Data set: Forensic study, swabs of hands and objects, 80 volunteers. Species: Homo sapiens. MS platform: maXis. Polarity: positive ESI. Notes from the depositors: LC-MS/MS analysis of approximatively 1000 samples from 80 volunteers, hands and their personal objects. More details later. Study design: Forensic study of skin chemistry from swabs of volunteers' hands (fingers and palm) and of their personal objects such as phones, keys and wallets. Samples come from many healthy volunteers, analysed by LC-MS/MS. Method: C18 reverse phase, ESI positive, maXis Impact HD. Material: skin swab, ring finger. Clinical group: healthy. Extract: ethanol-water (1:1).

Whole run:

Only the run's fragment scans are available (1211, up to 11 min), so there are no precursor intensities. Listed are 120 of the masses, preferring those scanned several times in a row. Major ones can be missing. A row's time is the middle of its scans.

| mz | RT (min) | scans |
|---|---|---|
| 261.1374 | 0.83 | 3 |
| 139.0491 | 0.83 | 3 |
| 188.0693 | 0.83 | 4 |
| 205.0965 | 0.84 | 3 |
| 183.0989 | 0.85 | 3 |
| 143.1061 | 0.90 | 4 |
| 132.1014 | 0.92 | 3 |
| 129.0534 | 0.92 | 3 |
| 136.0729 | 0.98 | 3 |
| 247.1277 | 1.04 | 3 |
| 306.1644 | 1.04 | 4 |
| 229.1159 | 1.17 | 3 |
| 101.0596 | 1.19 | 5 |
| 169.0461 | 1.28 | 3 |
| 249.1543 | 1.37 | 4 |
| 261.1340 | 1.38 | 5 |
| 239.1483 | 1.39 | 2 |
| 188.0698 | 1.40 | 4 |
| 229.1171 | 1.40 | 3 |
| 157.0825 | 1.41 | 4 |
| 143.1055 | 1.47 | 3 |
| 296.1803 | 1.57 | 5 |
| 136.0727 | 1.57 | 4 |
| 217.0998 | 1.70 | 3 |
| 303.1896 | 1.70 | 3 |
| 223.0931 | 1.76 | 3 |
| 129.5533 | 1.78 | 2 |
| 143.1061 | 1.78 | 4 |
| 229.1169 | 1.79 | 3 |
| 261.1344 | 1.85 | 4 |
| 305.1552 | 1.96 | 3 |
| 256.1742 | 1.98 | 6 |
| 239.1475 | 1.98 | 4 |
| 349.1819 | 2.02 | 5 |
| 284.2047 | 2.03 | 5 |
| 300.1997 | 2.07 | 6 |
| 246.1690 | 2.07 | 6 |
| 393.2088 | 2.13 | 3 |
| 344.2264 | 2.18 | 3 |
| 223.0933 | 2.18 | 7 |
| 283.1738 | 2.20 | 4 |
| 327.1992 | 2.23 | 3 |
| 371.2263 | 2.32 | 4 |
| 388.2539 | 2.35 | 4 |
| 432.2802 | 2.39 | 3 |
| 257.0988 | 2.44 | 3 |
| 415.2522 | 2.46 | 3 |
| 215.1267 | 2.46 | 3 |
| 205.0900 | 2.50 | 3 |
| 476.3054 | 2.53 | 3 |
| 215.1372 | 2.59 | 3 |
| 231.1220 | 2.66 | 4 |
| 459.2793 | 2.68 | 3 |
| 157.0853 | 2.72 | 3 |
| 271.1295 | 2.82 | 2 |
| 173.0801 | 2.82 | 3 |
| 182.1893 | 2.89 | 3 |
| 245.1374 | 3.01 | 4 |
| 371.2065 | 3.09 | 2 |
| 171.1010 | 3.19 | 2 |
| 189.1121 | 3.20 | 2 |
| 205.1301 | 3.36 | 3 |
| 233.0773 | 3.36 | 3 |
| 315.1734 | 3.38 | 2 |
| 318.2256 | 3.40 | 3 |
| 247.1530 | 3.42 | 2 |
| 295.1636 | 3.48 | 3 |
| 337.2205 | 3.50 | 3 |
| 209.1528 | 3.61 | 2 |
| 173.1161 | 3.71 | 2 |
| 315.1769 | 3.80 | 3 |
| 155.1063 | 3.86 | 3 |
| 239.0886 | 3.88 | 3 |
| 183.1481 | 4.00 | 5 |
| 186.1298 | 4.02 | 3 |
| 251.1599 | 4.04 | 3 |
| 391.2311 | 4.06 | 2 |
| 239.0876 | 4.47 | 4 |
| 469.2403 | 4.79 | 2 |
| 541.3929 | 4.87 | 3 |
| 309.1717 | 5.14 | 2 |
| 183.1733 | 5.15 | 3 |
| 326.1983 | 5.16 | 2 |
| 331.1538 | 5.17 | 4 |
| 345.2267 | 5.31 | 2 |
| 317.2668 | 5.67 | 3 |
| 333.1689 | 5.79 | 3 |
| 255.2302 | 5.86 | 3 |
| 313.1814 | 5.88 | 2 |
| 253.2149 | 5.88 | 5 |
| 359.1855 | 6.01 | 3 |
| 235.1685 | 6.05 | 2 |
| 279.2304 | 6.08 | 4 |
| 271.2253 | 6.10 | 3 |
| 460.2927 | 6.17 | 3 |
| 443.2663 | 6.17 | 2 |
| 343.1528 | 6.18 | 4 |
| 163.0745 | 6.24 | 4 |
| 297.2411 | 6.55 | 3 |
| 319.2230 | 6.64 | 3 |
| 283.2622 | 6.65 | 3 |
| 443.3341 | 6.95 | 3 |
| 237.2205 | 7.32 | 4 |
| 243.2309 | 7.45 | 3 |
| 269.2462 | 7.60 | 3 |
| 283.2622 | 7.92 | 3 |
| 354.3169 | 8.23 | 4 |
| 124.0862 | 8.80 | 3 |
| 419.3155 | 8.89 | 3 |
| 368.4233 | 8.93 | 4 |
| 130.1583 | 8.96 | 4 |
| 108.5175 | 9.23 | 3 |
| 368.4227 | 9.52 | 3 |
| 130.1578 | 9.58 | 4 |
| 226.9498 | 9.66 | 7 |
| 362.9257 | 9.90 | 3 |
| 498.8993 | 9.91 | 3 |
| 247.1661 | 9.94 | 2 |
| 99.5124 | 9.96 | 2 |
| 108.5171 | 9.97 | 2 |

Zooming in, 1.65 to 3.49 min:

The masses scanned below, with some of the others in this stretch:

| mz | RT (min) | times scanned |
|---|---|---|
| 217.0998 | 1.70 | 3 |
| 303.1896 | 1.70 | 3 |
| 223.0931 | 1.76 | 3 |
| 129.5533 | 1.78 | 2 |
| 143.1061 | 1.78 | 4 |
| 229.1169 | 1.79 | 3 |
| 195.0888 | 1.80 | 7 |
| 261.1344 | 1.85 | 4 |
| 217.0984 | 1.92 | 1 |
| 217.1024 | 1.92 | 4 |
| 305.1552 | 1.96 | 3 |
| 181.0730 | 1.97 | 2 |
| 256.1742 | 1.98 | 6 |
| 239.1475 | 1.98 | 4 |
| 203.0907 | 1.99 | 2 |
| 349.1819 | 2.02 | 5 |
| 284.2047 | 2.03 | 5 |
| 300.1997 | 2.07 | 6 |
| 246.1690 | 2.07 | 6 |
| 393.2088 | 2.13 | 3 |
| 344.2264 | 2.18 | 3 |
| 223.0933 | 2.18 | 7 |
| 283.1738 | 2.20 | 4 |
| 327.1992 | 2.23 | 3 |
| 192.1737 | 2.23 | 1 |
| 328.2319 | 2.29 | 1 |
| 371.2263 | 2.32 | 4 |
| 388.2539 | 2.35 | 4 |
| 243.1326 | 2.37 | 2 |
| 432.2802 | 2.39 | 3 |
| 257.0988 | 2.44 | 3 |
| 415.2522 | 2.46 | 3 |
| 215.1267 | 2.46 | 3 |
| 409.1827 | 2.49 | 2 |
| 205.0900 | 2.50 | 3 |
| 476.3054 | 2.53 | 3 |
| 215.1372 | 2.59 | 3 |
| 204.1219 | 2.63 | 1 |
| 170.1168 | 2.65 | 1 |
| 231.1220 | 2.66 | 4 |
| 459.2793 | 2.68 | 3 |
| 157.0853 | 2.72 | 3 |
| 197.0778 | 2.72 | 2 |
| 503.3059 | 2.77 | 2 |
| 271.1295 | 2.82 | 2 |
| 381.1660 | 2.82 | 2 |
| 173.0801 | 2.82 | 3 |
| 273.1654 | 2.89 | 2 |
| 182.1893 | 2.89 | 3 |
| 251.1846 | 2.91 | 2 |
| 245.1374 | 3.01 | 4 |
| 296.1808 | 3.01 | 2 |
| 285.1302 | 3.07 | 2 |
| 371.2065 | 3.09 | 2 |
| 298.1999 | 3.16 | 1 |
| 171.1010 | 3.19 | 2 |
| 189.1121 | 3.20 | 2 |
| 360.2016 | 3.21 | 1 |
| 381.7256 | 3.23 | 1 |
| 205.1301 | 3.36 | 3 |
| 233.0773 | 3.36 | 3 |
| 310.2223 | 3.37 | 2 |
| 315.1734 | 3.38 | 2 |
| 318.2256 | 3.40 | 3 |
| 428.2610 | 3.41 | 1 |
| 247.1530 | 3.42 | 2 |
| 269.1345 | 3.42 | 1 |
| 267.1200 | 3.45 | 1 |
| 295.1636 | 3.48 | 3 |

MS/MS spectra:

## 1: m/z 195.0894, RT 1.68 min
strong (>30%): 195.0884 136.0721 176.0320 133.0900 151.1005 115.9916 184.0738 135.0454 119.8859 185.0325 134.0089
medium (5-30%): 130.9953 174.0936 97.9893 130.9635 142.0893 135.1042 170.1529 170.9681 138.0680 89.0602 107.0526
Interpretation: Precursor loses CO2 to 151.1005. Low-mass fragments fit 89.0602 C4H9O2+. No confident formula. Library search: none.

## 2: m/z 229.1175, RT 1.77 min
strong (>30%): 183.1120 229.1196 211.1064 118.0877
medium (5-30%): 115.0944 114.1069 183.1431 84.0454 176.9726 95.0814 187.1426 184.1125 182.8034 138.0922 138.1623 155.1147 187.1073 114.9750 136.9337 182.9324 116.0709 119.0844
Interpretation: Precursor loses H2O to 211.1064, C2H2O to 187.1073, CH2O2 to 183.1120. Low-mass fragments fit 116.0709 C5H10NO2+. No confident formula. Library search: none.

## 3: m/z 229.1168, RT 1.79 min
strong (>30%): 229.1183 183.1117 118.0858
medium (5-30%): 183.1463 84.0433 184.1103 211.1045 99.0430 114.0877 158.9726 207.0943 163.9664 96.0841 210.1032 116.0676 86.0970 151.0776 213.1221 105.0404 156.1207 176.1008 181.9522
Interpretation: C10H17N2O4+; most likely C10H16N2O4 as [M+H]+. No structure assigned. Confidence 0.91. Class: Carboxylic acids and derivatives.
Peaks:
- 84.0433 C4H6NO+
- 86.0970 C5H12N+
- 99.0430 C5H7O2+
- 118.0858 C5H12NO2+
- 183.1117 C9H15N2O2+ loss of CH2O2
- 229.1183 C10H17N2O4+ precursor
Ranked candidates for C10H16N2O4 [M+H]+:
- Pyroglutamylvaline, CC(C)C(NC(=O)C1CCC(=O)N1)C(=O)O 0.43
- none of these 0.57

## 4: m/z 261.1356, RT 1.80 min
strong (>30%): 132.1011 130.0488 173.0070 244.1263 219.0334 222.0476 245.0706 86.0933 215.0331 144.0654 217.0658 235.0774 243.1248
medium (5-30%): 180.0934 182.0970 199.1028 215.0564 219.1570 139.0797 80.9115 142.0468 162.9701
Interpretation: Precursor loses H2O to 243.1248. No confident formula. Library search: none.

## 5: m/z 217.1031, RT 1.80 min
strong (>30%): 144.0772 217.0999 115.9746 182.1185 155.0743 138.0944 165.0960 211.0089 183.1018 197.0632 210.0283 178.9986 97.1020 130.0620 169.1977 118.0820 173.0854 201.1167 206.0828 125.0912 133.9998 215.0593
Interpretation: Low-mass fragments fit 97.1020 C7H13+. No confident formula. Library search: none.

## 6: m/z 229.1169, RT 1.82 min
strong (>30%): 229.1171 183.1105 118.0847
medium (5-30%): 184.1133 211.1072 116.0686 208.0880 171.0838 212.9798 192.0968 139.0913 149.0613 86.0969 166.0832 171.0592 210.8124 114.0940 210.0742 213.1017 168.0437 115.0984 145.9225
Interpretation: Ion formula C10H17N2O4+; adduct and structure open. This scan alone may not settle the call.

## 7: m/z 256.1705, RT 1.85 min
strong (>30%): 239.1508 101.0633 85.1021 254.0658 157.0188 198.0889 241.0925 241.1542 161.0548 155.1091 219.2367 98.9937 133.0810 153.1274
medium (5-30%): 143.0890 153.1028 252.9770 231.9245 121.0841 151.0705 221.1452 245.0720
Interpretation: Low-mass fragments fit 85.1021 C6H13+. No confident formula. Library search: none.

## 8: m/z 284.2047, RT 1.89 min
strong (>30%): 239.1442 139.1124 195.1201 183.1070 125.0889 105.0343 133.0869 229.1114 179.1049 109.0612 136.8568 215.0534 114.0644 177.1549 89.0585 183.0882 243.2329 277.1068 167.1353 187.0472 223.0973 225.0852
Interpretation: Low-mass fragments fit 139.1124 C9H15O+. No confident formula. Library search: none.

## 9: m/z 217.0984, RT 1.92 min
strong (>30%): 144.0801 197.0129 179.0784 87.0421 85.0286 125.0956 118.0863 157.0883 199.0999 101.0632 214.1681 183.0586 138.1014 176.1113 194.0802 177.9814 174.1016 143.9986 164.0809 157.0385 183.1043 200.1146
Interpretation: Low-mass fragments fit 144.0801 C10H10N+, 85.0286 C4H5O2+. No confident formula. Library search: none.

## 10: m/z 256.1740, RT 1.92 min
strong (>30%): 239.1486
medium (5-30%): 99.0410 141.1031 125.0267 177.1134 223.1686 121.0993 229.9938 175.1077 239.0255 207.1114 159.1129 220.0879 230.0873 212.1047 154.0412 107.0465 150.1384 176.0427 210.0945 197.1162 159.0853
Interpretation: Ion formula C10H26NO6+; adduct and structure open. This scan alone may not settle the call. Some main peaks are unassigned, so the spectrum may be mixed.

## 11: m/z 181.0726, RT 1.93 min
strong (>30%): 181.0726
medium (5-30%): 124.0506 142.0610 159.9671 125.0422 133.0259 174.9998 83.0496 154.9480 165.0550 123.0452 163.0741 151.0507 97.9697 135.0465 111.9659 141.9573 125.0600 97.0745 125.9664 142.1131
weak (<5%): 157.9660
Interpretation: Tentative composition C7H9N4O2+. This scan alone may not settle the call.

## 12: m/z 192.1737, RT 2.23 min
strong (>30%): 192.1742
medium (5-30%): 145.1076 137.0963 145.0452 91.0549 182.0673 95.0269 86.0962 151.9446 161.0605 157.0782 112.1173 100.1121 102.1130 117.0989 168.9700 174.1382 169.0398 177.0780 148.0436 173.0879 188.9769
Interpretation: Tentative composition C13H22N+. This spectrum alone may not be enough to confirm it.

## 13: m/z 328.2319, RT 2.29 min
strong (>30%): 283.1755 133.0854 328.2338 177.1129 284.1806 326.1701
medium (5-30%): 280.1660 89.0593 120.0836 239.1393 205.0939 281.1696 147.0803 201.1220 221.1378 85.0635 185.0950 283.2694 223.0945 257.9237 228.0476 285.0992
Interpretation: Precursor loses C2H7N to 283.1755. Low-mass fragments fit 89.0593 C4H9O2+. No confident formula. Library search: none.

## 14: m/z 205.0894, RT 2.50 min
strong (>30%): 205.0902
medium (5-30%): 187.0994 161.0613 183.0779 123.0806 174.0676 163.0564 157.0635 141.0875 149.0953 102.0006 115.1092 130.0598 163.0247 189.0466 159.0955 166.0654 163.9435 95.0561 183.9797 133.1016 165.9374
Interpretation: No confident formula. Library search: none.

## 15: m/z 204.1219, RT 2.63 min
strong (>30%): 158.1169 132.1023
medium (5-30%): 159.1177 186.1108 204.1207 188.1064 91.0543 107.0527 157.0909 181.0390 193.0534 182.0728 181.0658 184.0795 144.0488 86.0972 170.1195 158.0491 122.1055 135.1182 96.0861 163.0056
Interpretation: Ion formula C9H18NO4+; adduct and structure open. Confidence 0.99. Class: Carboxylic acids and derivatives.
Peaks:
- 86.0972 C5H12N+
- 91.0543 C7H7+
- 132.1023 C6H14NO2+ loss of C3H4O2
- 158.1169 C8H16NO2+ loss of CH2O2
- 186.1108 C9H16NO3+ loss of H2O
- 204.1207 C9H18NO4+ precursor

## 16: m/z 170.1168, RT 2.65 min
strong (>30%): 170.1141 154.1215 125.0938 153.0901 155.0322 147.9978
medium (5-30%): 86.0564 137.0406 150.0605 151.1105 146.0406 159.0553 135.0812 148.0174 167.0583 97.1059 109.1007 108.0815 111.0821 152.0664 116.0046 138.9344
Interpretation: Precursor loses NH3 to 153.0901. Low-mass fragments fit 109.1007 C8H13+, 108.0815 C7H10N+. No confident formula. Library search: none.

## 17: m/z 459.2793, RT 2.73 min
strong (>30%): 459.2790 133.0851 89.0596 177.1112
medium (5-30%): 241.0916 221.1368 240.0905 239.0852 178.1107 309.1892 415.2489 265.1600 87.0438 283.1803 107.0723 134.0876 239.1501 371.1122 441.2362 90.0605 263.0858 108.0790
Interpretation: Level 3: C20H42O11 | [M+H]+ | decaethylene glycol or isomer | OCCOCCOCCOCCOCCOCCOCCOCCOCCOCCO. Belongs to Organooxygen compounds.
Peaks:
- 87.0438 C4H7O2+
- 89.0596 C4H9O2+
- 133.0851 C6H13O3+
- 177.1112 C8H17O4+
- 221.1368 C10H21O5+
- 309.1892 C14H29O7+
- 459.2790 C20H43O11+ precursor

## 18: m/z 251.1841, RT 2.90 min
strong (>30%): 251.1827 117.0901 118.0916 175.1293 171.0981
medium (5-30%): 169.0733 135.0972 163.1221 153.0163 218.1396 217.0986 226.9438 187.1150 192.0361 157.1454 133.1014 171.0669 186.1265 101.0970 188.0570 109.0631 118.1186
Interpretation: Low-mass fragments fit 163.1221 C10H15N2+, 133.1014 C10H13+. No confident formula. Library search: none.

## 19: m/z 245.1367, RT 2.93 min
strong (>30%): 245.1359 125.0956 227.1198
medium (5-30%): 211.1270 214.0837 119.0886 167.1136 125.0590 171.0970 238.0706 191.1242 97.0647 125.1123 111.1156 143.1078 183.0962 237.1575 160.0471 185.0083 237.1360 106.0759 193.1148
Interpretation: Tentative composition C12H21O5+. This scan alone may not settle the call. Some main peaks are unassigned, so the spectrum may be mixed.

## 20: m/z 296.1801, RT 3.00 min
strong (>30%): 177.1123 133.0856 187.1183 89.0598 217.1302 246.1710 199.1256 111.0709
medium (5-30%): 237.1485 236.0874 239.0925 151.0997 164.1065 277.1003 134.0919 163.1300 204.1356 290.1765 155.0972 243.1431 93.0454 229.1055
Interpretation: Low-mass fragments fit 89.0598 C4H9O2+. No confident formula. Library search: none.

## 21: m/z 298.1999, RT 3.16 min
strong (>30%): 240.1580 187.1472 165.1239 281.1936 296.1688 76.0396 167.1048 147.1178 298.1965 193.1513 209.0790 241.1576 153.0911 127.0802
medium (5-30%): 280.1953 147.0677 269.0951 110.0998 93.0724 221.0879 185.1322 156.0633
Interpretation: Tentative composition C16H28NO4+. Some main peaks are unassigned, so the spectrum may be mixed.

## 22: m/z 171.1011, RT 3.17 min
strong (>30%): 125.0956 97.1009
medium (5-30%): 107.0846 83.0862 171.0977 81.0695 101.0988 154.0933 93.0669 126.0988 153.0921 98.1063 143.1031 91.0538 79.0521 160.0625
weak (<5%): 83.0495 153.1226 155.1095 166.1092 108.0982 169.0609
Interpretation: Ion formula C9H15O3+; adduct and structure open. Confidence 1.00.
Peaks:
- 81.0695 C6H9+ loss of C3H6O3
- 83.0495 C5H7O+ loss of C4H8O2
- 83.0862 C6H11+ loss of C3H4O3
- 91.0538 C7H7+
- 97.1009 C7H13+ loss of C2H2O3
- 107.0846 C8H11+ loss of CH2O2 + H2O
- 125.0956 C8H13O+ loss of CH2O2
Ranked candidates for C9H14O3 [M+H]+:
- 3-butyl-3-methyloxolane-2,5-dione, CCCCC1(C)CC(=O)OC1=O 0.06
- 4-butyloxane-2,6-dione, CCCCC1CC(=O)OC(=O)C1 0.04
- none of these 0.90

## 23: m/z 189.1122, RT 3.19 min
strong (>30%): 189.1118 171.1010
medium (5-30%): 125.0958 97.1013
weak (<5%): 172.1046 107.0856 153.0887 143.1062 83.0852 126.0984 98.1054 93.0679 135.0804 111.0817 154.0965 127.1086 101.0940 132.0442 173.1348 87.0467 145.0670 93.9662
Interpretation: Azelaic acid, C9H16O4, [M+H]+, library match (level 2). SMILES O=C(O)CCCCCCCC(=O)O In shorthand, FA 9:1;O2. Belongs to Lipids and lipid-like molecules > Fatty Acyls.
Peaks:
- 83.0852 C6H11+
- 97.1013 C7H13+ loss of C2H4O4
- 107.0856 C8H11+
- 125.0958 C8H13O+ loss of CH2O2 + H2O
- 135.0804 C9H11O+ loss of 3 H2O
- 143.1062 C8H15O2+ loss of CH2O2
- 171.1010 C9H15O3+ loss of H2O
- 189.1118 C9H17O4+ precursor

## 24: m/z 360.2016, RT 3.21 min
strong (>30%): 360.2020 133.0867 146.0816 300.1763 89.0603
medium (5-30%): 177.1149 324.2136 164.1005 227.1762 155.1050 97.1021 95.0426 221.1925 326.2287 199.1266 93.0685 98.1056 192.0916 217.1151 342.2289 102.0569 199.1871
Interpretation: Low-mass fragments fit 146.0816 C6H12NO3+, 89.0603 C4H9O2+. No confident formula. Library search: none.

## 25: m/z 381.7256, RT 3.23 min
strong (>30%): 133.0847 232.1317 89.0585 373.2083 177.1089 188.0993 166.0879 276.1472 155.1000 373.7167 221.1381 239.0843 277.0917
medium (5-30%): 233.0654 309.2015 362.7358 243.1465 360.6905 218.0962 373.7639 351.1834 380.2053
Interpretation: Low-mass fragments fit 89.0585 C4H9O2+. No confident formula. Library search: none.

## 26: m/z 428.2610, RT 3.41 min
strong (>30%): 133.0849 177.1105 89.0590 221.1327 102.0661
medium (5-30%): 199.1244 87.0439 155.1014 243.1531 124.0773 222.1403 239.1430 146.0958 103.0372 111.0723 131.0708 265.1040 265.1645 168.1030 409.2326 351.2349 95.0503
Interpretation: Low-mass fragments fit 146.0958 C10H12N+, 89.0590 C4H9O2+, 87.0439 C4H7O2+. No confident formula. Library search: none.

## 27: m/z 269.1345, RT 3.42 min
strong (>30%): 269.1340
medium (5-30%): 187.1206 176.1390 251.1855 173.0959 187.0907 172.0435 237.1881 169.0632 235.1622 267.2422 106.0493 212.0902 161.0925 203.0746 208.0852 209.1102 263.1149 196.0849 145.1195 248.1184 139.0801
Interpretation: Tentative composition C12H22NaO5+. This ion alone may not settle the call.

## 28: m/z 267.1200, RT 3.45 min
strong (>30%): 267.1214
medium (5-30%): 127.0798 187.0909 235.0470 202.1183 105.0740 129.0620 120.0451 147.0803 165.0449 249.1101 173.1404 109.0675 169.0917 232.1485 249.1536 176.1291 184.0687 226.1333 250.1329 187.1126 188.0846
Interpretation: Tentative composition C12H20NaO5+. This spectrum alone may not be enough to confirm it. Some main peaks are unassigned, so the spectrum may be mixed.

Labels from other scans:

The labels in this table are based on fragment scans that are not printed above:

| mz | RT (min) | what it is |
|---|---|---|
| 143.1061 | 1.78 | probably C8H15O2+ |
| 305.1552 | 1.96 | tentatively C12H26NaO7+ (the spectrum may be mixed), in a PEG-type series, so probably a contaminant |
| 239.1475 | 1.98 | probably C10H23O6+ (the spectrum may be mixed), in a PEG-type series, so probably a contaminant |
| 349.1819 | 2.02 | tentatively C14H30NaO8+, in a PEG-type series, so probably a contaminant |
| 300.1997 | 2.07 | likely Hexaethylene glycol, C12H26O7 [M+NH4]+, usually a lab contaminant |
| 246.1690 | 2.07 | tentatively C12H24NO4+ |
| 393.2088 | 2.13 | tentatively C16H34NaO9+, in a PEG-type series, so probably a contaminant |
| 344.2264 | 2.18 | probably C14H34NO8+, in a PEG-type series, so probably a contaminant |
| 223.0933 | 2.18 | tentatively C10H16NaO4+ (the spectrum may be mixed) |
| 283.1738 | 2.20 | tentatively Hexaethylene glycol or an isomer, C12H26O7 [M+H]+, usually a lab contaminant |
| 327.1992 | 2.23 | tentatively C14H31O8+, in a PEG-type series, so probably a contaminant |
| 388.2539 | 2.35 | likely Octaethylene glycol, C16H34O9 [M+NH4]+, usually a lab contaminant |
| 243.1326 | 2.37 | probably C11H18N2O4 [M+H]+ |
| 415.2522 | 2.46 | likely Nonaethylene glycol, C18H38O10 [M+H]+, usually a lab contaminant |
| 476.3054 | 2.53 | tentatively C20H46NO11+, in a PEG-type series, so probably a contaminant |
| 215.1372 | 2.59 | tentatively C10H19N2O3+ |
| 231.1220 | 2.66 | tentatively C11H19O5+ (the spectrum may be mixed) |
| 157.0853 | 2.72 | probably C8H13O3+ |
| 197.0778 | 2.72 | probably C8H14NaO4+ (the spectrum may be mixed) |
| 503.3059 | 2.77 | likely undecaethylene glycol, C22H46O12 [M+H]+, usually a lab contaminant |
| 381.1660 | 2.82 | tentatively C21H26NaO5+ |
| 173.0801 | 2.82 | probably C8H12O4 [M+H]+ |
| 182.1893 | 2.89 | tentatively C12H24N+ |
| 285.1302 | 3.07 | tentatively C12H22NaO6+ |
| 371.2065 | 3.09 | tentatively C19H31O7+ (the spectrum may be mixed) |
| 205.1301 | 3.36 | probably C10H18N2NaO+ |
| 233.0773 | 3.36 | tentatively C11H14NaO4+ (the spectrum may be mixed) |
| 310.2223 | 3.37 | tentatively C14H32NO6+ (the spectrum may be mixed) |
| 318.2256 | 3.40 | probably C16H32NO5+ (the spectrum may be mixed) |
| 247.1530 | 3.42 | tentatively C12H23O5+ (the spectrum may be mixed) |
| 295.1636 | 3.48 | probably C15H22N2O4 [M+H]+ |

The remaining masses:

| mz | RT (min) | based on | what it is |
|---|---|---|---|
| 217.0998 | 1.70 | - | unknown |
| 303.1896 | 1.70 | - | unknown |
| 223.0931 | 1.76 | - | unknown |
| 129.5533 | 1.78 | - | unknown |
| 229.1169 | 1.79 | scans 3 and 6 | probably C10H16N2O4 [M+H]+ |
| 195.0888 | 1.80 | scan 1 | unknown |
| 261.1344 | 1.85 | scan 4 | unknown |
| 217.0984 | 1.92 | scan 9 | unknown |
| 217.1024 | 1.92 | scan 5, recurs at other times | unknown (perhaps background, or a peak's tail) |
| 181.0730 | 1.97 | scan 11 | tentatively C7H9N4O2+ |
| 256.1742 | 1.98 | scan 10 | probably C10H26NO6+ (the spectrum may be mixed), in a PEG-type series, so probably a contaminant |
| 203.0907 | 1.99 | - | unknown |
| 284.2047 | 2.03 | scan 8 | unknown |
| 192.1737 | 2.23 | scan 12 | tentatively C13H22N+ |
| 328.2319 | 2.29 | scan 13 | unknown |
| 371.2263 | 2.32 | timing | probably [M+H]+ of the molecule that gives 388.2539 (likely Octaethylene glycol), usually a lab contaminant |
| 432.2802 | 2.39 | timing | probably [M+NH4]+ of the molecule that gives 415.2522 (likely Nonaethylene glycol), usually a lab contaminant |
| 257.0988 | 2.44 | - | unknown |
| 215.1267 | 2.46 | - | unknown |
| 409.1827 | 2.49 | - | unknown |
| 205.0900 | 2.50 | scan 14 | unknown |
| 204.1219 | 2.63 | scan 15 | C9H18NO4+ |
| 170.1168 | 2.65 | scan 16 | unknown |
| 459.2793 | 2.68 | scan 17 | tentatively decaethylene glycol or an isomer, C20H42O11 [M+H]+, usually a lab contaminant |
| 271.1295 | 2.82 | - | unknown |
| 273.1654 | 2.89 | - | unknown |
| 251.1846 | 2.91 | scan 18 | unknown |
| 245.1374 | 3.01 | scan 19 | tentatively C12H21O5+ (the spectrum may be mixed) |
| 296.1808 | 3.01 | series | probably a PEG-type polymer or detergent, in a series with steps of C2H4O |
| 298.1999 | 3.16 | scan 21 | tentatively C16H28NO4+ (the spectrum may be mixed) |
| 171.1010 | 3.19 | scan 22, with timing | probably [M+H-H2O]+ of the molecule that gives 189.1121 (putatively Azelaic acid) |
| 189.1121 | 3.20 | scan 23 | putatively Azelaic acid, C9H16O4 [M+H]+ |
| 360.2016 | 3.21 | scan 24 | unknown |
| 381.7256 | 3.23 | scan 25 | unknown |
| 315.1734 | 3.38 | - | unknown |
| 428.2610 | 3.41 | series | probably a PEG-type polymer or detergent, in a series with steps of C2H4O |
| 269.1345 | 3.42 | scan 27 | tentatively C12H22NaO5+ |
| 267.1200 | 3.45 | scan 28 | tentatively C12H20NaO5+ (the spectrum may be mixed) |

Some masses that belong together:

- At 2.35 min, 2 masses probably come from one molecule, likely Octaethylene glycol (C16H34O9), usually a lab contaminant: 388.2539 [M+NH4]+ and 371.2263 [M+H]+.
- At 2.46 min, 2 masses probably come from one molecule, likely Nonaethylene glycol (C18H38O10), usually a lab contaminant: 415.2522 [M+H]+ and 432.2802 [M+NH4]+.
- At 3.20 min, 2 masses probably come from one molecule, putatively Azelaic acid (C9H16O4): 189.1121 [M+H]+ and 171.1010 [M+H-H2O]+.